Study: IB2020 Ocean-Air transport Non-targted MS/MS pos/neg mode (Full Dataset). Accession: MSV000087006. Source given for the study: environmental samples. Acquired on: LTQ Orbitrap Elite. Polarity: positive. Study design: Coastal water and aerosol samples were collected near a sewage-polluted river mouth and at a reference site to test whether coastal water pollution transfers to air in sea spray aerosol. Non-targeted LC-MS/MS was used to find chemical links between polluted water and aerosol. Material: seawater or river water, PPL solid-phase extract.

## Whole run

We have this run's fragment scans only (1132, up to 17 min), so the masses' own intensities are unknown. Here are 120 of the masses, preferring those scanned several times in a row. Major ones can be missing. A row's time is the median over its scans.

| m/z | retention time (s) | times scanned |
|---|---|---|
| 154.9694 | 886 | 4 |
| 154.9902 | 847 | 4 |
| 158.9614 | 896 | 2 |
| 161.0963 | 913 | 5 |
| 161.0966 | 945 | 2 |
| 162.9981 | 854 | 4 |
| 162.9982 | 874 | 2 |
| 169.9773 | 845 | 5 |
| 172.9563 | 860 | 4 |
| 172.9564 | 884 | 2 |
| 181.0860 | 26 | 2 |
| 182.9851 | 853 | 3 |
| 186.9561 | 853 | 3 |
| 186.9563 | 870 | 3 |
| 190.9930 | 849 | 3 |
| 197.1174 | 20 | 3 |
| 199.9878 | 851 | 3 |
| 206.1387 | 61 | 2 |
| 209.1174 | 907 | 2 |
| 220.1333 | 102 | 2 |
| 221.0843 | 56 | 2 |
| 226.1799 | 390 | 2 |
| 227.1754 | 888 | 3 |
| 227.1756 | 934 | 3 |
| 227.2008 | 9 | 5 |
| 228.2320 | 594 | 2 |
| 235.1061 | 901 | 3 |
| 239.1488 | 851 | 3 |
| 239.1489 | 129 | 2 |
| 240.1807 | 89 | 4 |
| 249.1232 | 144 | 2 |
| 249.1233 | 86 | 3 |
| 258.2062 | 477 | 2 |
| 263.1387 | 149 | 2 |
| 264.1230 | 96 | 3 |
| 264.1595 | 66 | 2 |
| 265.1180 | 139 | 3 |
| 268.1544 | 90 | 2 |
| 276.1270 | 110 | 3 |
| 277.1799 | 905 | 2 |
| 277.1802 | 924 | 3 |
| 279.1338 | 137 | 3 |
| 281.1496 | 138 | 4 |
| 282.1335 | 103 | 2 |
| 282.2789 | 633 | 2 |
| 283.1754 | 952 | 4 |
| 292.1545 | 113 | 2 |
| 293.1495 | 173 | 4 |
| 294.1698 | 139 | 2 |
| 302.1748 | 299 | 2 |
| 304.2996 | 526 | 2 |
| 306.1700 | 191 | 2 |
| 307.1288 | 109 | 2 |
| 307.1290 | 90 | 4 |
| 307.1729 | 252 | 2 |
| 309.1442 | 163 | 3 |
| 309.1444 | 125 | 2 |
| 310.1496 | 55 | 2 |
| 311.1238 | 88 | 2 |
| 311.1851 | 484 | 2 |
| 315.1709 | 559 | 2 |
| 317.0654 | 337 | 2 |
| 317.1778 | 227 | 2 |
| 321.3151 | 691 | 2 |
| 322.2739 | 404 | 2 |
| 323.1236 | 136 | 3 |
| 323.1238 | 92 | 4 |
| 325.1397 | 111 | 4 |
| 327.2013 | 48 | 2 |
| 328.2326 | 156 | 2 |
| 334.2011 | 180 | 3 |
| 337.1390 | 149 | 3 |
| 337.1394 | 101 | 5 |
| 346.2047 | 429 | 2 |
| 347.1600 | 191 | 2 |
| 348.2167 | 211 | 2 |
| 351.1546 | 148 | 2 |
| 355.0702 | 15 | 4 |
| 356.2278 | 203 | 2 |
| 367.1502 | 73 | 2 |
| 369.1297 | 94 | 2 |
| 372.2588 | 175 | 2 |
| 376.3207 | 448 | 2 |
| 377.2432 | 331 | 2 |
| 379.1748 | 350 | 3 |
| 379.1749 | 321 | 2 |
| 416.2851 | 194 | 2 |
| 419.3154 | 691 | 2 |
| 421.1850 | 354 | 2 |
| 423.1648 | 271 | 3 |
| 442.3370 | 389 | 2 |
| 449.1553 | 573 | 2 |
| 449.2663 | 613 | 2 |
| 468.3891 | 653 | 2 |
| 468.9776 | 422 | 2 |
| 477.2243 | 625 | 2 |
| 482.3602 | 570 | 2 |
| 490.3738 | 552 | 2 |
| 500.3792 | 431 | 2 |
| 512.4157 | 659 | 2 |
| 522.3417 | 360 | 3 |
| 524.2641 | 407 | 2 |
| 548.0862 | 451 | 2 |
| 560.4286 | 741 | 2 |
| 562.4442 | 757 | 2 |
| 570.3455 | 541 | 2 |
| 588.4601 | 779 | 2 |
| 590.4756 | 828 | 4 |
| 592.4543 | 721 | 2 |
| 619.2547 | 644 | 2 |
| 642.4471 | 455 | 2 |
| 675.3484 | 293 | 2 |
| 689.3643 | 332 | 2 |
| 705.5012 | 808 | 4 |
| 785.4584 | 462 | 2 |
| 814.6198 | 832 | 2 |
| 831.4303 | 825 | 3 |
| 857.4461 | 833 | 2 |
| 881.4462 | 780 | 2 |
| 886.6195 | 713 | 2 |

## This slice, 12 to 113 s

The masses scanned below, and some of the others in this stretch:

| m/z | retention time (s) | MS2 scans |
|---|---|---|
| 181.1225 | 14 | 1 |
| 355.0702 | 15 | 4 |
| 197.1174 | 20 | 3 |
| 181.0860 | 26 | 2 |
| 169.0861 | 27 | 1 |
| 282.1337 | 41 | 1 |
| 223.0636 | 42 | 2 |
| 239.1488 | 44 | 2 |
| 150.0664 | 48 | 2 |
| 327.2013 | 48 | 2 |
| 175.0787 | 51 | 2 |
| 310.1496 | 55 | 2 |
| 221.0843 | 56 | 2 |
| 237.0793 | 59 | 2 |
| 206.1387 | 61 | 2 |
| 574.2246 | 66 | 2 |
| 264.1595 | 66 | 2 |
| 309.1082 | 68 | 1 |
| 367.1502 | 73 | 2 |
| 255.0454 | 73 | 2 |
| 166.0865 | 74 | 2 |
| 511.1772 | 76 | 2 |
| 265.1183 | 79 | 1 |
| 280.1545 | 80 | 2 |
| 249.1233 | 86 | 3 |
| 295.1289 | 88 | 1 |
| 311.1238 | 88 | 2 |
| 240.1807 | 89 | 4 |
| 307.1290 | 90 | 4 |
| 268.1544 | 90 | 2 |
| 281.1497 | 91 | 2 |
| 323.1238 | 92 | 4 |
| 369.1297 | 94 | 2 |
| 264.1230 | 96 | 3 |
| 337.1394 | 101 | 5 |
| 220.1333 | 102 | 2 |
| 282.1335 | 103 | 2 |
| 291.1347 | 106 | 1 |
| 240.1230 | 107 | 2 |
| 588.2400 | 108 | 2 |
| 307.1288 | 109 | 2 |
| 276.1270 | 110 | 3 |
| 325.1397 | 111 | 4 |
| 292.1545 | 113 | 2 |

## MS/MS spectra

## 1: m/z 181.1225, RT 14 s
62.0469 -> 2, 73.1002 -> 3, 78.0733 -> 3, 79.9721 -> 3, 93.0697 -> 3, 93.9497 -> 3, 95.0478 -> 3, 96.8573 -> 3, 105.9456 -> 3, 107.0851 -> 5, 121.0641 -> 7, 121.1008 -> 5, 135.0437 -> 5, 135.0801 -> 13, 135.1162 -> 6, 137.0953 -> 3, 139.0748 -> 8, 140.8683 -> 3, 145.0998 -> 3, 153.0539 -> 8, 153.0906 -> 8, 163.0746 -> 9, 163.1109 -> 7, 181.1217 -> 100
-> Ion formula C11H17O2+; adduct and structure open.

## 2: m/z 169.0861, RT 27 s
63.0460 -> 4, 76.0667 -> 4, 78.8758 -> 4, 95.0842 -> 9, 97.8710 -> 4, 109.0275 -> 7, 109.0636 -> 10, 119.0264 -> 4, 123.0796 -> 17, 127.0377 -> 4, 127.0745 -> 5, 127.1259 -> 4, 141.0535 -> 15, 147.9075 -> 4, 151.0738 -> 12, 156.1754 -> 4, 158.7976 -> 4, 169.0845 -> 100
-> Ion formula C9H13O3+; adduct and structure open.
Possible structures for C9H12O3 [M+H]+ (probability):
- Salinilactone E, CC(C)C(=O)C12CC1COC2=O, p=0.05
- 3-acetyl-4-ethenyl-5-methyloxolan-2-one, C=CC1C(C)OC(=O)C1C(C)=O, p=0.04
- 5,5-dimethyl-2-oxabicyclo[2.2.2]octane-3,6-dione, CC1(C)C(=O)C2CCC1C(=O)O2, p=0.04
- other, p=0.87

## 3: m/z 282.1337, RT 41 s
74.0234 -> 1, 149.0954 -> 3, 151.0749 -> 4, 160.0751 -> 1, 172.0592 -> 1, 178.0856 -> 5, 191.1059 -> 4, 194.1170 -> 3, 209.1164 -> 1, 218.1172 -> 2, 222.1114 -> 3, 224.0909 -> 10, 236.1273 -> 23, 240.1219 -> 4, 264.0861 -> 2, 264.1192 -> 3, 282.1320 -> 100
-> Fragments: 236.1273 C13H18NO3+, 224.0909 C11H14NO4+, 178.0856 C10H12NO2+, 151.0749 C9H11O2+. Ion C14H20NO5+, likely [M+H]+ of C14H19NO5; structure open. Likely class: Carboxylic acids and derivatives.

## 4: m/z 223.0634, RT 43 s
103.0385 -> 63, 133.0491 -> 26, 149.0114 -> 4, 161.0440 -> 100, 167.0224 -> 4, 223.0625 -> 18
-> Low-mass fragments fit 161.0440 C6H9O5+, 133.0491 C5H9O4+, 103.0385 C4H7O3+.

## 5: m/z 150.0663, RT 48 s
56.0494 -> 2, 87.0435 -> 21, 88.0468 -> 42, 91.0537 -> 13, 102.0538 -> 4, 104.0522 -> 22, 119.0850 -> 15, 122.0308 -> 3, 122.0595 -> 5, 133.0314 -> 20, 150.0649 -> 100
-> Low-mass fragments fit 122.0595 C7H8NO+, 91.0537 C7H7+, 87.0435 C4H7O2+, 56.0494 C3H6N+. Often a marker: 91.0537 (benzyl or tropylium); isomers are possible.

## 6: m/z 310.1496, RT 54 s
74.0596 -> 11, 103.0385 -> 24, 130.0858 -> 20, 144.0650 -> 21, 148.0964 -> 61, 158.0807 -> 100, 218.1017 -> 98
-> Ion formula C12H24NO8+; adduct and structure open.

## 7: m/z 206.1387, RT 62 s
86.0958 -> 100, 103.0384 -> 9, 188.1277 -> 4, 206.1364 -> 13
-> Ion formula C9H20NO4+; adduct and structure open. Likely class: Carboxylic acids and derivatives.

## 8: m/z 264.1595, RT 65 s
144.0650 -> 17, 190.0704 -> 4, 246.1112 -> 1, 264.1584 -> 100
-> Ion formula C15H22NO3+; adduct and structure open.

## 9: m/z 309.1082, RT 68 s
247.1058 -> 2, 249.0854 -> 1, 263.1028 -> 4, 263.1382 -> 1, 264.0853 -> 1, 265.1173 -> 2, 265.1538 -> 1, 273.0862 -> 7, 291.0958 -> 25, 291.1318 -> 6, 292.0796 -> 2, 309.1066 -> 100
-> Ion formula C14H17N2O6+; adduct and structure open.
Possible structures (probability):
- Indicaxanthin, O=C([O-])C1=CC(=CC=[N+]2CCCC2C(=O)O)CC(C(=O)O)N1 as [M+H]+, p=0.21
- O=C(O)C1=NC(C(=O)O)CC(C=CNC(CCCO)C(=O)O)=C1 as [M+H-H2O]+, p=0.04
- other, p=0.75

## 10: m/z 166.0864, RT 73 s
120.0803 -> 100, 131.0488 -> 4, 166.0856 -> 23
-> Best structure, with high confidence: Phenylalanine, NC(Cc1ccccc1)C(=O)O (C9H11NO2, [M+H]+). Likely class: Carboxylic acids and derivatives.
Possible structures for C9H11NO2 [M+H]+ (probability):
- Phenylalanine, NC(Cc1ccccc1)C(=O)O, p=0.93
- other, p=0.07

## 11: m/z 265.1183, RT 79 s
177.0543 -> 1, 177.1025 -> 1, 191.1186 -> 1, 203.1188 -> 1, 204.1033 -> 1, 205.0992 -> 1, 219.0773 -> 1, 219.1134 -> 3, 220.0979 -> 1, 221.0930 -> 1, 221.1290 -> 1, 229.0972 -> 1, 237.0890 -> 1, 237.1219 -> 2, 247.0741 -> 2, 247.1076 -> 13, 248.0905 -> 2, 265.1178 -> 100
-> Ion formula C13H17N2O4+; adduct and structure open. This ion alone may not settle the call.

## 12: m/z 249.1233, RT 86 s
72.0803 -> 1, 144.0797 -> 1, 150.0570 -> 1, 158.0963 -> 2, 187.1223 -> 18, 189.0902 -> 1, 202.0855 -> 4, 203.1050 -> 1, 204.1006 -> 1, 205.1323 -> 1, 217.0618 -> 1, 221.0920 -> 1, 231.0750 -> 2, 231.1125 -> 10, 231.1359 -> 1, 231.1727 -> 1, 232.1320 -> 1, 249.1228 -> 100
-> Ion formula C13H17N2O3+; adduct and structure open.

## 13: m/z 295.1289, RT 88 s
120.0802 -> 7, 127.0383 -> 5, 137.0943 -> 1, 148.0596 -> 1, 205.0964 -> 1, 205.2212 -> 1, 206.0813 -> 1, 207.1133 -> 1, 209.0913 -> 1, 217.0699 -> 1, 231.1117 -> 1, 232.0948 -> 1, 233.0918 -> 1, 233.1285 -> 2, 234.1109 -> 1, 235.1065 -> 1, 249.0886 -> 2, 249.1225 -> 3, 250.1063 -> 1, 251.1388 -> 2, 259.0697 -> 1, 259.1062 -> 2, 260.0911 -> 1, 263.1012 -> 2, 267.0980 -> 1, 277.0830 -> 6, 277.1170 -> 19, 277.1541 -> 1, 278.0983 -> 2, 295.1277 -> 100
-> Ion formula C14H19N2O5+; adduct and structure open.

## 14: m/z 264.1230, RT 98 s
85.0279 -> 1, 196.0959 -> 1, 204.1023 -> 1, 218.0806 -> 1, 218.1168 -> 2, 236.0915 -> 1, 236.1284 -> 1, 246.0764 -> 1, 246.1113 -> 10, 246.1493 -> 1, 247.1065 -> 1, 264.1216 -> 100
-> Peaks explained: 246.1113 C14H16NO3+, 218.1168 C13H16NO2+. Ion C14H18NO4+, likely [M+H]+ of C14H17NO4; structure open.

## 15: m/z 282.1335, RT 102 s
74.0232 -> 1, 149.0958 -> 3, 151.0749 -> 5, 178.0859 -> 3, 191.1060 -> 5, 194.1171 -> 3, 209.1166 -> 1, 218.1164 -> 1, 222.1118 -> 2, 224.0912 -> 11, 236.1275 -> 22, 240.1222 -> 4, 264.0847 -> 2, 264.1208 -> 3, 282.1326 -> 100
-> Peaks explained: 236.1275 C13H18NO3+, 224.0912 C11H14NO4+. Ion C14H20NO5+, likely [M+H]+ of C14H19NO5; structure open. Likely class: Carboxylic acids and derivatives.
Possible structures for C14H19NO5 [M+H]+ (probability):
- CC(=O)C=CC=C(C)C1CNC(C(=O)O)C1CC(=O)O (in silico), p=0.22
- other, p=0.78

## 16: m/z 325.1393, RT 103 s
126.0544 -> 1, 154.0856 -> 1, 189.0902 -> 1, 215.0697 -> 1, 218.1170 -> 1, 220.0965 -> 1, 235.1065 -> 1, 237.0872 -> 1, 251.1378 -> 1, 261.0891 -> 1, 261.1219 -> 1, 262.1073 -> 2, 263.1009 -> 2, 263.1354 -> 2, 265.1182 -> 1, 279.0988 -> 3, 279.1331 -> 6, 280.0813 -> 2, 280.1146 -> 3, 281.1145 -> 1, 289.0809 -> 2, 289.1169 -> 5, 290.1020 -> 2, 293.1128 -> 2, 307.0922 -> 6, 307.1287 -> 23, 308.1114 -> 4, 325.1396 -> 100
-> Assigned product ions: 307.1287 C15H19N2O5+, 279.1331 C14H19N2O4+. Ion C15H21N2O6+, likely [M+H]+ of C15H20N2O6; structure open.

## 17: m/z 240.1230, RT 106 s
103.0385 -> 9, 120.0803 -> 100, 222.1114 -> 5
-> Ion formula C12H18NO4+; adduct and structure open.

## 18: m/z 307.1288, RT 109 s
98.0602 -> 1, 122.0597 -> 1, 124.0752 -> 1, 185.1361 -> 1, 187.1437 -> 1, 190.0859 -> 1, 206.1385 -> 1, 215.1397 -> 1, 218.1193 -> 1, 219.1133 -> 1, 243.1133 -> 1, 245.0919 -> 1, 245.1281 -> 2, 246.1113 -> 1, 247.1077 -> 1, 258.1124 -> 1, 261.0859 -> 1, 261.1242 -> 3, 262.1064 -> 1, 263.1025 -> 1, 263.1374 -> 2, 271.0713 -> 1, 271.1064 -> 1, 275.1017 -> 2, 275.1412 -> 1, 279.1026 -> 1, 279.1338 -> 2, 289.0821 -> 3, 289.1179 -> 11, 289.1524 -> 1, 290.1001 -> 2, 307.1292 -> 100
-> Comes out with scan 16, and together they fit one molecule, C15H20N2O6, as [M+H]+ there and [M+H-H2O]+ here. The ion is then C15H19N2O5+.

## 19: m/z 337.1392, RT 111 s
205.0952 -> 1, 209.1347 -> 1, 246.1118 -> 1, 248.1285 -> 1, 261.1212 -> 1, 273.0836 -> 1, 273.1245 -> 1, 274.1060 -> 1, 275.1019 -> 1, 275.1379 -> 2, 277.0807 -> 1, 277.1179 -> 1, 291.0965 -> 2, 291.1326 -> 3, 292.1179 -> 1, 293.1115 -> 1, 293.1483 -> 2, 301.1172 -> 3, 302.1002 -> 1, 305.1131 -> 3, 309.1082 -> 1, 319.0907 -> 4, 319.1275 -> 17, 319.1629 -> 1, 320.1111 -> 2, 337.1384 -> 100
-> Assigned ions: 319.1275 C16H19N2O5+, 305.1131 C15H17N2O5+, 301.1172 C16H17N2O4+, 291.1326 C15H19N2O4+, 291.0965 C14H15N2O5+, 275.1379 C15H19N2O3+. Tentative composition C16H21N2O6+.

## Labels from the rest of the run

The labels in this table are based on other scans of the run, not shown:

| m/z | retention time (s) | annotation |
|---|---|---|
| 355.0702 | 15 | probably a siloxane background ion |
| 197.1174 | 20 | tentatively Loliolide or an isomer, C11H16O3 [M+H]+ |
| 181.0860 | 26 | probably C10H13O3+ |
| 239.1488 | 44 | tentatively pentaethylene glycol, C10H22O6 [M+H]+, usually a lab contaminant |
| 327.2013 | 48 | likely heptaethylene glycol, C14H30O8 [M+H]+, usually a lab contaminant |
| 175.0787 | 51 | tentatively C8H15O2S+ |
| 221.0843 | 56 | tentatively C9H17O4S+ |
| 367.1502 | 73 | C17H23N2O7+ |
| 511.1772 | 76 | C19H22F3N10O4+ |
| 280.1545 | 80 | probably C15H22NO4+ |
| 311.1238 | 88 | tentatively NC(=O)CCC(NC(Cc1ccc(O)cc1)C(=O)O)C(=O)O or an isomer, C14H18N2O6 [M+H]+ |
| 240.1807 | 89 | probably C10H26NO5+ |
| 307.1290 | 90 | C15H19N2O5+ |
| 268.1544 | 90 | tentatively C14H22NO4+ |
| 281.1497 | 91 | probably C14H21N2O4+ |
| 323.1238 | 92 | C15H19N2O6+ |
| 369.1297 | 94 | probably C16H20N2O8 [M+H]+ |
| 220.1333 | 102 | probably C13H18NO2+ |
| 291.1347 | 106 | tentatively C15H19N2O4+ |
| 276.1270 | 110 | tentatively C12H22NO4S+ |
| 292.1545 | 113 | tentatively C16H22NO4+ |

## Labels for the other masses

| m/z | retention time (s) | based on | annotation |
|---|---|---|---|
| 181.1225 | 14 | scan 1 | C11H17O2+ |
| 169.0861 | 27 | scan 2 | C9H13O3+ |
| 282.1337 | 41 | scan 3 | probably C14H19NO5 [M+H]+ |
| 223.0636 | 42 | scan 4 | unknown |
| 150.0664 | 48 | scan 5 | unknown |
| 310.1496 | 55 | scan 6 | C12H24NO8+ |
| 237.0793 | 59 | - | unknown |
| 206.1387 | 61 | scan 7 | C9H20NO4+ |
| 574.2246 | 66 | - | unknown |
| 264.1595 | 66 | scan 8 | C15H22NO3+ |
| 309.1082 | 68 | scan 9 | C14H17N2O6+ |
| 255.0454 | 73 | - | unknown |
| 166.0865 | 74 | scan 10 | Phenylalanine, C9H11NO2 [M+H]+ |
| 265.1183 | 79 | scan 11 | probably C13H17N2O4+ |
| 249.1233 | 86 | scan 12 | C13H17N2O3+ |
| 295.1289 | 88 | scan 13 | C14H19N2O5+ |
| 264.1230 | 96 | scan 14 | probably C14H17NO4 [M+H]+ |
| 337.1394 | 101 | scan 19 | tentatively C16H21N2O6+ |
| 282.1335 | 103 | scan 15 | probably C14H19NO5 [M+H]+ |
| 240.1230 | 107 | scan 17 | C12H18NO4+ |
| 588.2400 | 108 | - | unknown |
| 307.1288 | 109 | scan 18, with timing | probably [M+H-H2O]+ of the molecule that gives 325.1397 (C15H20N2O6) |
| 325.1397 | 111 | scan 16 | probably C15H20N2O6 [M+H]+ |

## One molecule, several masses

- At 111 s, 2 masses probably come from one molecule, C15H20N2O6: 325.1397 [M+H]+ and 307.1288 [M+H-H2O]+.